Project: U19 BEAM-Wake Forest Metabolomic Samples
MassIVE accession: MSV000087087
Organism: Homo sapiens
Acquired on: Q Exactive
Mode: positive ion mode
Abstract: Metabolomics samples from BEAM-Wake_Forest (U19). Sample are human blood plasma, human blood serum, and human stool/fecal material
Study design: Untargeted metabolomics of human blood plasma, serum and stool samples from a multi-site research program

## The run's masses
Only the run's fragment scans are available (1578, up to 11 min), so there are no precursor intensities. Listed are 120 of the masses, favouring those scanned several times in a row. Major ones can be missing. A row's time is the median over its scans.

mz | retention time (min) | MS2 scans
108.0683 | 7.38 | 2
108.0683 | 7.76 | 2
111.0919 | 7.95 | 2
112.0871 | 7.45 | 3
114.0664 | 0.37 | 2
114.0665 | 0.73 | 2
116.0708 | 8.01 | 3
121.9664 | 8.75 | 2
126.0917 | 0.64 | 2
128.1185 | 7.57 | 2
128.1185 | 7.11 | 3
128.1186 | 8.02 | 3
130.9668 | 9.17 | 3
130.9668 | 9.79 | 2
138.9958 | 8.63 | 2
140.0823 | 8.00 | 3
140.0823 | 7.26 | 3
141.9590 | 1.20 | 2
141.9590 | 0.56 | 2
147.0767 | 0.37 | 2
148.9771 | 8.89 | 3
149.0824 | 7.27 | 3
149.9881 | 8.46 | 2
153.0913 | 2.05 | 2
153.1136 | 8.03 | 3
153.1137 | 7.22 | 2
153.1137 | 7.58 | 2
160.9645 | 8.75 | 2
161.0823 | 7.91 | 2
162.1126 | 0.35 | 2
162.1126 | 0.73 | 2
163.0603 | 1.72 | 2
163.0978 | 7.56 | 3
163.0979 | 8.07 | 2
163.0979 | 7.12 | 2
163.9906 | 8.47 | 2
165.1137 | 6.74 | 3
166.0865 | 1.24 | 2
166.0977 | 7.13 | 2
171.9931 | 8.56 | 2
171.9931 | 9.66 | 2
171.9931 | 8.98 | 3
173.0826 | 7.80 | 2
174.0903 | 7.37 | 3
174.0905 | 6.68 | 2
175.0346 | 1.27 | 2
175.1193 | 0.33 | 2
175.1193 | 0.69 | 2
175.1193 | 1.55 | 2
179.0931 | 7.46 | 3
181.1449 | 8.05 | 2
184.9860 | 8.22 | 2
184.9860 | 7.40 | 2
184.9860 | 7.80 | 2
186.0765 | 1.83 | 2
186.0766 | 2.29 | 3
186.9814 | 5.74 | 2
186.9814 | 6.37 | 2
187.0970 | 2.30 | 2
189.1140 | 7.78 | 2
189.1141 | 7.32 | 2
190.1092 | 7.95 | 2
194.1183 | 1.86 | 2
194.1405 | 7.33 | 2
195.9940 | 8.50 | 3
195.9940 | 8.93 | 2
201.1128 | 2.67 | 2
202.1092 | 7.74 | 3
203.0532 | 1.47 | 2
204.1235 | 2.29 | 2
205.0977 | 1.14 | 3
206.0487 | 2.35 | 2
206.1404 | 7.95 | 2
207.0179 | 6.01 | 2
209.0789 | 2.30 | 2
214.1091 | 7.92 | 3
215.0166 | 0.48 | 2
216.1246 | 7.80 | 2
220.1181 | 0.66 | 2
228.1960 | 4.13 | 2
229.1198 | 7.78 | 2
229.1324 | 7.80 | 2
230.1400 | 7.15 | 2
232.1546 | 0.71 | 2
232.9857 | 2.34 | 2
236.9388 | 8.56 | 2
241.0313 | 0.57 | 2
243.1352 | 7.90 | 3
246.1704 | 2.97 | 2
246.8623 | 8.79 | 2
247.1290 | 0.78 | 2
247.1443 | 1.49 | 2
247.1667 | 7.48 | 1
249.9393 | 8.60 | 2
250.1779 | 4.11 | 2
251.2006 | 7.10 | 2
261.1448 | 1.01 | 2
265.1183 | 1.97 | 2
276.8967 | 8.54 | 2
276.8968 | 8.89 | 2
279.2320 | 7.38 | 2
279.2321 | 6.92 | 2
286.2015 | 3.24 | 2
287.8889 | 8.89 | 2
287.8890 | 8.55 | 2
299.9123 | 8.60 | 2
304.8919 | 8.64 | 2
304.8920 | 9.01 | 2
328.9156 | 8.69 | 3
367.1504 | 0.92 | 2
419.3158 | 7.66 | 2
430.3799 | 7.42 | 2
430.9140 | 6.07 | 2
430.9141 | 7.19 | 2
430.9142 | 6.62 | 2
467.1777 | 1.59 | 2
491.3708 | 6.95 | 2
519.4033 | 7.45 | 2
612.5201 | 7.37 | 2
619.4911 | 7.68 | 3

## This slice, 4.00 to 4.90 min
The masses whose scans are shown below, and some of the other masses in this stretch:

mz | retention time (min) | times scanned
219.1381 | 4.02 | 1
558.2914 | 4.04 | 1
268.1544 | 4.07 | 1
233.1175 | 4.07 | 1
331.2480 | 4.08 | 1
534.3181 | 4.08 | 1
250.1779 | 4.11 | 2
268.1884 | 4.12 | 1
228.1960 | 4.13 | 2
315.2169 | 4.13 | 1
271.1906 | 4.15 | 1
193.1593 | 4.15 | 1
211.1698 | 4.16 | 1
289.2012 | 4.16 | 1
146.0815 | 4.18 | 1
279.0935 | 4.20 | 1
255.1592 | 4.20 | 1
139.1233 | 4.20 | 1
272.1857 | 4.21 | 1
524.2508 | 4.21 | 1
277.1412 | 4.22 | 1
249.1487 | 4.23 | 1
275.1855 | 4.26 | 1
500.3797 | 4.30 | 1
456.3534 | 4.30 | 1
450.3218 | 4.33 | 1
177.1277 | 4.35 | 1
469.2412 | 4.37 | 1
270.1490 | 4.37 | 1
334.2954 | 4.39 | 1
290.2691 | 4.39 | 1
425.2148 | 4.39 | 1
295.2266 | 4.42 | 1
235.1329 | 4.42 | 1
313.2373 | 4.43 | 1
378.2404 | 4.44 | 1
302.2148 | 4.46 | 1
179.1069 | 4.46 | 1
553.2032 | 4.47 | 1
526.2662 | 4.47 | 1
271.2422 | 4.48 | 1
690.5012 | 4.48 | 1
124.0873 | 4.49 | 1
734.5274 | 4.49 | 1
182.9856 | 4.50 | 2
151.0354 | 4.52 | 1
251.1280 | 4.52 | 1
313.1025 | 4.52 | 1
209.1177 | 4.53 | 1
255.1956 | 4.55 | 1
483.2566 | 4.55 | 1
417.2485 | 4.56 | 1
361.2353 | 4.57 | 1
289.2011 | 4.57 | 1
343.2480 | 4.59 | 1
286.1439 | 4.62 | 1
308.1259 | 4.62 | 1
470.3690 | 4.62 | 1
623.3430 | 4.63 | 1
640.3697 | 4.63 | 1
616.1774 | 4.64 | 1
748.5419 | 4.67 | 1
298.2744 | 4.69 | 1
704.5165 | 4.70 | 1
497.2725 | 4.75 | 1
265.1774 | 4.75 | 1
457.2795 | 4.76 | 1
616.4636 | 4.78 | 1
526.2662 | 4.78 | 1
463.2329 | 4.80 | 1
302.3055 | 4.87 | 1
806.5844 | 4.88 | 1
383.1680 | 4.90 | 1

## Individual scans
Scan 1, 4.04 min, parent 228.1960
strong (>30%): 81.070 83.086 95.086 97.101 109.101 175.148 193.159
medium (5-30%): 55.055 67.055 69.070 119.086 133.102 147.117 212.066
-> Ion formula C13H26NO2+; adduct and structure open. Class: Fatty Acyls.
Peak formulas, by exact mass: 193.159 = C13H21O+ (loss of H2O + NH3) | 175.148 = C13H19+ (loss of 2 H2O + NH3) | 147.117 = C11H15+ | 133.102 = C10H13+ | 119.086 = C9H11+ | 109.101 = C8H13+ | 97.101 = C7H13+ | 95.086 = C7H11+ | 83.086 = C6H11+ | 81.070 = C6H9+ | 69.070 = C5H9+ | 67.055 = C5H7+ | 55.055 = C4H7+

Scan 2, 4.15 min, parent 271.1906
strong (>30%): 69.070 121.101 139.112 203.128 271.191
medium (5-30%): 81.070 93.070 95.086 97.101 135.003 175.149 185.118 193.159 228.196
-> Level 3: related to the [M+H]+ ion of 10-Methoxy-10-oxodecanoic acid, COC(=O)CCCCCCCCC(=O)O, with +C4H6 (+54.0470 Da). That gives C15H26O4 ([M+H]+). The scaffold is a hypothesis.
Peak formulas, by exact mass: 271.191 = C15H27O4+ precursor | 203.128 = C10H19O4+ (loss of C5H8) | 193.159 = C13H21O+ (loss of C2H6O3) | 185.118 = C10H17O3+ (loss of C5H10O) | 175.149 = C13H19+ | 139.112 = C9H15O+ | 121.101 = C9H13+ | 97.101 = C7H13+ | 95.086 = C7H11+ | 93.070 = C7H9+ | 81.070 = C6H9+ | 69.070 = C5H9+

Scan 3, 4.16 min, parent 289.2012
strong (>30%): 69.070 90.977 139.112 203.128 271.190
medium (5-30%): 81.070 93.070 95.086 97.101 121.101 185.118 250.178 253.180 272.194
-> Likely formula C15H28O5 ([M+H]+, ion C15H29O5+).
Chance of each structure for C15H28O5 [M+H]+: 0.49 neopentyl glycol sebacate, CC(C)(CO)COC(=O)CCCCCCCCC(=O)O | 0.51 something else
Peak formulas, by exact mass: 271.190 = C15H27O4+ (loss of H2O) | 253.180 = C15H25O3+ (loss of 2 H2O) | 203.128 = C10H19O4+ (loss of C5H10O) | 185.118 = C10H17O3+ | 139.112 = C9H15O+ | 121.101 = C9H13+ | 97.101 = C7H13+ | 95.086 = C7H11+ | 93.070 = C7H9+ | 81.070 = C6H9+ | 69.070 = C5H9+

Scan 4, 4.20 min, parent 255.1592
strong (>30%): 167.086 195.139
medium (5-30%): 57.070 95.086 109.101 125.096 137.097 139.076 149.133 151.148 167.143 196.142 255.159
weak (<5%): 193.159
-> Ion formula C14H23O4+; adduct and structure open.
Peak formulas, by exact mass: 255.159 = C14H23O4+ precursor | 195.139 = C12H19O2+ (loss of C2H4O2) | 167.143 = C11H19O+ (loss of C3H4O3) | 167.086 = C13H11+ | 151.148 = C11H19+ | 149.133 = C11H17+ | 139.076 = C8H11O2+ | 137.097 = C9H13O+ | 125.096 = C8H13O+ | 109.101 = C8H13+ | 95.086 = C7H11+ | 57.070 = C4H9+

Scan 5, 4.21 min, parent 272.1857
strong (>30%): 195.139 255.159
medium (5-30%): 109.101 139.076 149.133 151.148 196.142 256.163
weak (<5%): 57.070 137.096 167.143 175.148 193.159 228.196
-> Ion formula C14H26NO4+; adduct and structure open.
Peak formulas, by exact mass: 255.159 = C14H23O4+ (loss of NH3) | 195.139 = C12H19O2+ (loss of C2H7NO2) | 167.143 = C11H19O+ | 151.148 = C11H19+ | 149.133 = C11H17+ | 139.076 = C8H11O2+ | 109.101 = C8H13+ | 57.070 = C4H9+

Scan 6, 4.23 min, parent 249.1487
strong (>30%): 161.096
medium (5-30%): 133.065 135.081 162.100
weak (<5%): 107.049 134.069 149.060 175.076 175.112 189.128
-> Ion formula C15H21O3+; adduct and structure open.
Peak formulas, by exact mass: 161.096 = C11H13O+ (loss of C4H8O2) | 135.081 = C9H11O+ | 133.065 = C9H9O+ | 107.049 = C7H7O+

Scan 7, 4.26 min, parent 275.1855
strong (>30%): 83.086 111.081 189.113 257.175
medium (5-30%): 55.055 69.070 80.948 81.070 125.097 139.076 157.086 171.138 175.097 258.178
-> Likely formula C14H26O5 ([M+H]+, ion C14H27O5+).
Chance of each structure for C14H26O5 [M+H]+: 0.08 neopentyl glycol azelate, CC(C)(CO)COC(=O)CCCCCCCC(=O)O | 0.05 COC(=O)CCCCCCC(=O)OCC(C)(C)CO (in silico) | 0.87 something else
Peak formulas, by exact mass: 257.175 = C14H25O4+ (loss of H2O) | 189.113 = C9H17O4+ (loss of C5H10O) | 175.097 = C8H15O4+ | 171.138 = C10H19O2+ | 157.086 = C8H13O3+ | 139.076 = C8H11O2+ | 125.097 = C8H13O+ | 111.081 = C7H11O+ | 83.086 = C6H11+ | 81.070 = C6H9+ | 69.070 = C5H9+ | 55.055 = C4H7+

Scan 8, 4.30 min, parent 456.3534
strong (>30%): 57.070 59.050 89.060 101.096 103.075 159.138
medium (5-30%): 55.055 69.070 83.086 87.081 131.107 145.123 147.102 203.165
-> Likely formula C22H46O8 ([M+NH4]+, ion C22H50NO8+). Class: Organooxygen compounds.
Peak formulas, by exact mass: 203.165 = C11H23O3+ | 159.138 = C9H19O2+ | 147.102 = C7H15O3+ | 145.123 = C8H17O2+ | 131.107 = C7H15O2+ | 103.075 = C5H11O2+ | 101.096 = C6H13O+ | 89.060 = C4H9O2+ | 87.081 = C5H11O+ | 83.086 = C6H11+ | 69.070 = C5H9+ | 59.050 = C3H7O+ | 57.070 = C4H9+ | 55.055 = C4H7+

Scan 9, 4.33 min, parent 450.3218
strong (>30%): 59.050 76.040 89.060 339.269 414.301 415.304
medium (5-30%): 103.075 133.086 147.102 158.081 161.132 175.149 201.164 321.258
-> Formula C26H43NO5, ion [M+H]+. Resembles Glycoursodeoxycholic acid (CC(CCC(=O)NCC(=O)O)C1CCC2C3C(O)CC4CC(O)CCC4(C)C3CCC12C) but not peak for peak; possibly an isomer. Alternative with the same formula: glycodeoxycholic acid (CC(CCC(=O)NCC(=O)O)C1CCC2C3CCC4CC(O)CCC4(C)C3CC(O)C12C). (Lipids and lipid-like molecules / Steroids and steroid derivatives).
Peak formulas, by exact mass: 414.301 = C26H40NO3+ (loss of 2 H2O) | 339.269 = C24H35O+ | 321.258 = C24H33+ | 201.164 = C15H21+ | 175.149 = C13H19+ | 161.132 = C12H17+ | 158.081 = C7H12NO3+ | 76.040 = C2H6NO2+

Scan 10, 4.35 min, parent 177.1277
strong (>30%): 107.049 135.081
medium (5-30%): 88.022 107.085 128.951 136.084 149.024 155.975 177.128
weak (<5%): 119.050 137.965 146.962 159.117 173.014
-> Ion formula C12H17O+; adduct and structure open. A better scan would help confirm this.
Chance of each structure for C12H20O3 [M+H-2H2O]+: 0.11 Dihydrojasmonic Acid, CCCCCC1C(=O)CCC1CC(=O)O | 0.89 something else
Peak formulas, by exact mass: 177.128 = C12H17O+ precursor | 159.117 = C12H15+ (loss of H2O) | 135.081 = C9H11O+ (loss of C3H6) | 119.050 = C8H7O+ (loss of C4H10) | 107.085 = C8H11+ (loss of C4H6O) | 107.049 = C7H7O+ (loss of C5H10)

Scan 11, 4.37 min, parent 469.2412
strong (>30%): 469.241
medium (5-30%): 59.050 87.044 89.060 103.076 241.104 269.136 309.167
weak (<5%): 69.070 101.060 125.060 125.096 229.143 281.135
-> Likely formula C22H38O9 ([M+Na]+, ion C22H38NaO9+). A better scan would help confirm this.
Peak formulas, by exact mass: 469.241 = C22H38NaO9+ precursor | 309.167 = C15H26NaO5+ | 269.136 = C12H22NaO5+ | 241.104 = C10H18NaO5+ | 229.143 = C12H21O4+ | 125.096 = C8H13O+ | 125.060 = C7H9O2+ | 103.076 = C5H11O2+ | 101.060 = C5H9O2+ | 89.060 = C4H9O2+ | 87.044 = C4H7O2+ | 69.070 = C5H9+ | 59.050 = C3H7O+

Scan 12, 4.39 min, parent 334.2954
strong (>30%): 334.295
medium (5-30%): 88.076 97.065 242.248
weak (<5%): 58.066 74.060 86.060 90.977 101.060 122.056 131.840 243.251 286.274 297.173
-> Likely formula C18H40NO4 ([M]+, ion C18H40NO4+).
Chance of each structure for C18H40NO4 [M]+: 0.14 CCCCCCCCCCCC[N+](CO)(CCO)CC(O)CO (in silico) | 0.86 something else
Peak formulas, by exact mass: 334.295 = C18H40NO4+ precursor | 286.274 = C17H36NO2+ (loss of CH4O2) | 242.248 = C15H32NO+ (loss of C3H8O3) | 101.060 = C5H9O2+ | 97.065 = C6H9O+ | 88.076 = C4H10NO+ | 86.060 = C4H8NO+ | 74.060 = C3H8NO+ | 58.066 = C3H8N+

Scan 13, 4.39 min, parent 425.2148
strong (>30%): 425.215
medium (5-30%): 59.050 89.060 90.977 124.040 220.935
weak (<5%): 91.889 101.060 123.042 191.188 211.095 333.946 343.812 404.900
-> Tentative composition C20H34NaO8+. Another ion of the same compound would help confirm this.

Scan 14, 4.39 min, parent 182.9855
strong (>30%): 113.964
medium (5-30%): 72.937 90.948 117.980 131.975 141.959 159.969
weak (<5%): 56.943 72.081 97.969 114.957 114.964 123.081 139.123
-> Likely inorganic or metal-containing ion.

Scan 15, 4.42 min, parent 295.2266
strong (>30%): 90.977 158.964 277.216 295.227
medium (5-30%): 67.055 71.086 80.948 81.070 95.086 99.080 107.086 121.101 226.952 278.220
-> Likely formula C18H30O3 ([M+H]+, ion C18H31O3+). Some main peaks are unassigned, so the spectrum may be mixed.

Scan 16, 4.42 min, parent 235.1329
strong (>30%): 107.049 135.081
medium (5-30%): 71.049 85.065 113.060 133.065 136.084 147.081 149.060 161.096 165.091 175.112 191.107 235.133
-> Likely formula C14H18O3 ([M+H]+, ion C14H19O3+).
Peak formulas, by exact mass: 235.133 = C14H19O3+ precursor | 191.107 = C12H15O2+ (loss of C2H4O) | 175.112 = C12H15O+ (loss of C2H4O2) | 165.091 = C10H13O2+ (loss of C4H6O) | 161.096 = C11H13O+ (loss of C3H6O2) | 149.060 = C9H9O2+ (loss of C5H10O) | 147.081 = C10H11O+ (loss of C4H8O2) | 135.081 = C9H11O+ | 133.065 = C9H9O+ | 113.060 = C6H9O2+ | 107.049 = C7H7O+ | 85.065 = C5H9O+ | 71.049 = C4H7O+

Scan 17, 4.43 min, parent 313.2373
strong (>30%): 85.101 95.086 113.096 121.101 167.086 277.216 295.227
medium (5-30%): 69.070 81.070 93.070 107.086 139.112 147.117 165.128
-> Ion formula C18H33O4+; adduct and structure open.
Peak formulas, by exact mass: 295.227 = C18H31O3+ (loss of H2O) | 277.216 = C18H29O2+ (loss of 2 H2O) | 165.128 = C11H17O+ | 147.117 = C11H15+ | 139.112 = C9H15O+ | 121.101 = C9H13+ | 113.096 = C7H13O+ | 107.086 = C8H11+ | 95.086 = C7H11+ | 93.070 = C7H9+ | 85.101 = C6H13+ | 81.070 = C6H9+ | 69.070 = C5H9+

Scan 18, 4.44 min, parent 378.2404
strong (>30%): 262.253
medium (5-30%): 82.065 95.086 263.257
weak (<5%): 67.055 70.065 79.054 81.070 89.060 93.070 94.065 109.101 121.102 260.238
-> Ion formula C18H37NO5P+; adduct and structure open. Some main peaks are unassigned, so the spectrum may be mixed.

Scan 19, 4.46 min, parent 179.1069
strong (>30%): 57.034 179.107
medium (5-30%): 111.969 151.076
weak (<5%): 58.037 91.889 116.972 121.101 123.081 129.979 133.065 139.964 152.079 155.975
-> Likely formula C11H14O2 ([M+H]+, ion C11H15O2+).
Chance of each structure for C11H14O2 [M+H]+: 0.28 1-(4-ethoxyphenyl)propan-1-one, CCOc1ccc(C(=O)CC)cc1 | 0.72 something else
Peak formulas, by exact mass: 179.107 = C11H15O2+ precursor | 151.076 = C9H11O2+ (loss of C2H4) | 123.081 = C8H11O+ (loss of C3H4O) | 57.034 = C3H5O+

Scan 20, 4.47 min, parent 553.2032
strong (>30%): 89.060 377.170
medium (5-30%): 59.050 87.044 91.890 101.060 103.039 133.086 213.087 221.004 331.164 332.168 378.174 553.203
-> Fragments with one fitting formula: 133.086 C6H13O3+, 103.039 C4H7O3+, 101.060 C5H9O2+, 89.060 C4H9O2+, 87.044 C4H7O2+, 59.050 C3H7O+.

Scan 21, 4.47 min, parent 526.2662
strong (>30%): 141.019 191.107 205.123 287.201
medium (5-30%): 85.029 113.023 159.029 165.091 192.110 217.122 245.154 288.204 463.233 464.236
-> Likely formula C26H36O10 ([M+NH4]+, ion C26H40NO10+). Class: Prenol lipids.
Peak formulas, by exact mass: 463.233 = C25H35O8+ (loss of CH5NO2) | 287.201 = C19H27O2+ | 245.154 = C16H21O2+ | 217.122 = C14H17O2+ | 205.123 = C13H17O2+ | 191.107 = C12H15O2+ | 165.091 = C10H13O2+ | 159.029 = C6H7O5+ | 141.019 = C6H5O4+ | 113.023 = C5H5O3+ | 85.029 = C4H5O2+

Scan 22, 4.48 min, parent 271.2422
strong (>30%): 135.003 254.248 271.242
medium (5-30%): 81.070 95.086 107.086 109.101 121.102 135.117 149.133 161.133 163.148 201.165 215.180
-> Ion formula C20H31+; adduct and structure open.
Peak formulas, by exact mass: 271.242 = C20H31+ precursor | 215.180 = C16H23+ (loss of C4H8) | 201.165 = C15H21+ (loss of C5H10) | 163.148 = C12H19+ | 161.133 = C12H17+ | 149.133 = C11H17+ | 135.117 = C10H15+ | 121.102 = C9H13+ | 109.101 = C8H13+ | 107.086 = C8H11+ | 95.086 = C7H11+ | 81.070 = C6H9+

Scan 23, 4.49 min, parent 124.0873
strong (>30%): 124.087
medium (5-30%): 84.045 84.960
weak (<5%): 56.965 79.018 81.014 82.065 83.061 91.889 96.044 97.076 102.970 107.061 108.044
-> Tentative composition C6H10N3+. This spectrum alone may not be enough to confirm it.

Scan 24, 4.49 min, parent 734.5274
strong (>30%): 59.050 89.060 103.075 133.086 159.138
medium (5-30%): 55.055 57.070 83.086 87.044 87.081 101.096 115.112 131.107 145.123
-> Likely formula C35H72O14 ([M+NH4]+, ion C35H76NO14+). Class: Organooxygen compounds.
Peak formulas, by exact mass: 159.138 = C9H19O2+ | 145.123 = C8H17O2+ | 133.086 = C6H13O3+ | 131.107 = C7H15O2+ | 115.112 = C7H15O+ | 103.075 = C5H11O2+ | 101.096 = C6H13O+ | 89.060 = C4H9O2+ | 87.081 = C5H11O+ | 87.044 = C4H7O2+ | 83.086 = C6H11+ | 59.050 = C3H7O+ | 57.070 = C4H9+ | 55.055 = C4H7+

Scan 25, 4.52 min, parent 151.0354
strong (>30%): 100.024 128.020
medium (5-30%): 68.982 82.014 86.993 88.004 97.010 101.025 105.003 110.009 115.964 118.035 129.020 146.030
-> Probably not a sample metabolite as such: magnesium adduct ion, MgC5H7N2O2+.

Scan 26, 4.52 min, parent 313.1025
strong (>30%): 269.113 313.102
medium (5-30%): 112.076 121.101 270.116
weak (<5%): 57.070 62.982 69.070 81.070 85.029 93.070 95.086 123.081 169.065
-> Precursor loses CO2 to 269.113. Fragments with one fitting formula: 121.101 C9H13+, 112.076 C6H10NO+.

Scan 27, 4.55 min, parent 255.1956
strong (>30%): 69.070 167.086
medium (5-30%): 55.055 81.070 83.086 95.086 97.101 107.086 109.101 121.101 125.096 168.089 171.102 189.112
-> Ion formula C15H27O3+; adduct and structure open. Some main peaks are unassigned, so the spectrum may be mixed.

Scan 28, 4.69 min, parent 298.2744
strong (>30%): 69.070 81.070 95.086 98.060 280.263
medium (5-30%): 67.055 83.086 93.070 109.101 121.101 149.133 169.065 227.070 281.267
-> Ion formula C18H36NO2+; adduct and structure open.
Peak formulas, by exact mass: 280.263 = C18H34NO+ (loss of H2O) | 149.133 = C11H17+ | 121.101 = C9H13+ | 109.101 = C8H13+ | 98.060 = C5H8NO+ | 95.086 = C7H11+ | 93.070 = C7H9+ | 83.086 = C6H11+ | 81.070 = C6H9+ | 69.070 = C5H9+ | 67.055 = C5H7+

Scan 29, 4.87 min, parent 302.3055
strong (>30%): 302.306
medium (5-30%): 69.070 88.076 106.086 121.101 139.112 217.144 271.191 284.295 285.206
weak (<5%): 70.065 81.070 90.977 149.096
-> Ion formula C18H40NO2+; adduct and structure open.
Peak formulas, by exact mass: 302.306 = C18H40NO2+ precursor | 284.295 = C18H38NO+ (loss of H2O) | 139.112 = C9H15O+ | 121.101 = C9H13+ | 81.070 = C6H9+ | 69.070 = C5H9+

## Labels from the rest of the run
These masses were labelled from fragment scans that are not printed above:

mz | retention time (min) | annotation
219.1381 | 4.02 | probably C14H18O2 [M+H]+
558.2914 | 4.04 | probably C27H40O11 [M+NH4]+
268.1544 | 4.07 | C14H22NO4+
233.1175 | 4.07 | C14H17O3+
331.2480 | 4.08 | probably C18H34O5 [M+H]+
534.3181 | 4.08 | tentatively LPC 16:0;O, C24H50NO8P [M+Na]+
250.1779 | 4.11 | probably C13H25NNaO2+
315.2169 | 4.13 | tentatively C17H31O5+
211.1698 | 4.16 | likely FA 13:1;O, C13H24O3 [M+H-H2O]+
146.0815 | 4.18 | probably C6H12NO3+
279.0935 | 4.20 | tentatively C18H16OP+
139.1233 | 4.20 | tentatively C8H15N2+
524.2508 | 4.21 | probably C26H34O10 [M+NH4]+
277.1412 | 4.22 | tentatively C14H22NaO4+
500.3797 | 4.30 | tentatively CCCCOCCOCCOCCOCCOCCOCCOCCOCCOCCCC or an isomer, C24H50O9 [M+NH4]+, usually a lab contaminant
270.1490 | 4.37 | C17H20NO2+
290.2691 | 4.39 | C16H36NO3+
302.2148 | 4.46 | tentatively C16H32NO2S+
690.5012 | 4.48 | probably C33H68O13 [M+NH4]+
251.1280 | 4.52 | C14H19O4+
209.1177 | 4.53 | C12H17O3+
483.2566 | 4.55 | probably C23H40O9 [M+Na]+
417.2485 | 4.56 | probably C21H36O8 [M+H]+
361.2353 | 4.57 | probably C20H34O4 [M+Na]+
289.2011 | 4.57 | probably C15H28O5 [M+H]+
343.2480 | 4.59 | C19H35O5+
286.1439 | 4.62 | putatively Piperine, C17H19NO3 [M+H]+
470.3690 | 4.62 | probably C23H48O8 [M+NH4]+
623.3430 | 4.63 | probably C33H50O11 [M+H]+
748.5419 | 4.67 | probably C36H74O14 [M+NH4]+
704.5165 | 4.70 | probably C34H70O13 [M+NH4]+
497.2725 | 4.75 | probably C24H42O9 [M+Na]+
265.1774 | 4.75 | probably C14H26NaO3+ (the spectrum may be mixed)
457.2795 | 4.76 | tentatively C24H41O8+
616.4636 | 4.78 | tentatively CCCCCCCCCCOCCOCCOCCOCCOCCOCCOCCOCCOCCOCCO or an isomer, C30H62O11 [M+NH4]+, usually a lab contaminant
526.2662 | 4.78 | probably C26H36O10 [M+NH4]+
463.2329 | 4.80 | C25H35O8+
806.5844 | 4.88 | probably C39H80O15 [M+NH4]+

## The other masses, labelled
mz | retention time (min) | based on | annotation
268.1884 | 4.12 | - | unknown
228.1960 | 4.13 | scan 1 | C13H26NO2+
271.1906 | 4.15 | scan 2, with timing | probably [M+H-H2O]+ of the molecule that gives 289.2012 (C15H28O5)
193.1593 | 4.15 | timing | probably [M+H-2H2O]+ of the molecule that gives 211.1698 (likely FA 13:1;O)
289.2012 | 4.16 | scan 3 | probably C15H28O5 [M+H]+
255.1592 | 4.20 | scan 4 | C14H23O4+
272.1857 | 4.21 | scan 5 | C14H26NO4+
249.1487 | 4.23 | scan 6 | C15H21O3+
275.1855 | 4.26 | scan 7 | probably C14H26O5 [M+H]+
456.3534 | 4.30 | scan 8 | probably C22H46O8 [M+NH4]+
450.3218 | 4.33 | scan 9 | tentatively Glycoursodeoxycholic acid or an isomer, C26H43NO5 [M+H]+
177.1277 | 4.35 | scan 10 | probably C12H17O+
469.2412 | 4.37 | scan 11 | probably C22H38O9 [M+Na]+
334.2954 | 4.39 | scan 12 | probably C18H40NO4 [M]+
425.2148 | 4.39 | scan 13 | tentatively C20H34NaO8+
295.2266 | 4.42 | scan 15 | probably C18H30O3 [M+H]+ (the spectrum may be mixed)
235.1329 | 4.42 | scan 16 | probably C14H18O3 [M+H]+
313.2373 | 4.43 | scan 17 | C18H33O4+
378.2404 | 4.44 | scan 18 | probably C18H37NO5P+ (the spectrum may be mixed)
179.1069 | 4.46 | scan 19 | probably C11H14O2 [M+H]+
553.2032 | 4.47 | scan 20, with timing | probably [M+2Na-H]+ of the molecule that gives 526.2662 (C26H36O10)
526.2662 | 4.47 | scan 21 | probably C26H36O10 [M+NH4]+
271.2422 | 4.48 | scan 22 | C20H31+
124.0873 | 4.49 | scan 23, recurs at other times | tentatively C6H10N3+ (perhaps background, or a peak's tail)
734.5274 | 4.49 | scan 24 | probably C35H72O14 [M+NH4]+
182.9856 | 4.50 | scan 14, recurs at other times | probably an inorganic or metal-containing ion (perhaps background, or a peak's tail)
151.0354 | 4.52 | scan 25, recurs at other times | probably a magnesium adduct ion (perhaps background, or a peak's tail)
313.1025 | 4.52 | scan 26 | unknown
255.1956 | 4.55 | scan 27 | probably C15H27O3+ (the spectrum may be mixed)
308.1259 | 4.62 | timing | probably [M+Na]+ of the molecule that gives 286.1439 (putatively Piperine)
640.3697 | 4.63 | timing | probably [M+NH4]+ of the molecule that gives 623.3430 (C33H50O11)
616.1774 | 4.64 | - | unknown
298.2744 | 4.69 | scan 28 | C18H36NO2+
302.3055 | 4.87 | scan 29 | C18H40NO2+
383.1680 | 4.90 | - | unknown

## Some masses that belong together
- At 4.16 min, 2 masses probably come from one molecule, likely FA 13:1;O (C13H24O3): 211.1698 [M+H-H2O]+ and 193.1593 [M+H-2H2O]+.
- At 4.16 min, 2 masses probably come from one molecule, C15H28O5: 289.2012 [M+H]+ and 271.1906 [M+H-H2O]+.
- At 4.47 min, 2 masses probably come from one molecule, C26H36O10: 526.2662 [M+NH4]+ and 553.2032 [M+2Na-H]+.
- At 4.62 min, 2 masses probably come from one molecule, putatively Piperine (C17H19NO3): 286.1439 [M+H]+ and 308.1259 [M+Na]+.
- At 4.63 min, 2 masses probably come from one molecule, C33H50O11: 623.3430 [M+H]+ and 640.3697 [M+NH4]+.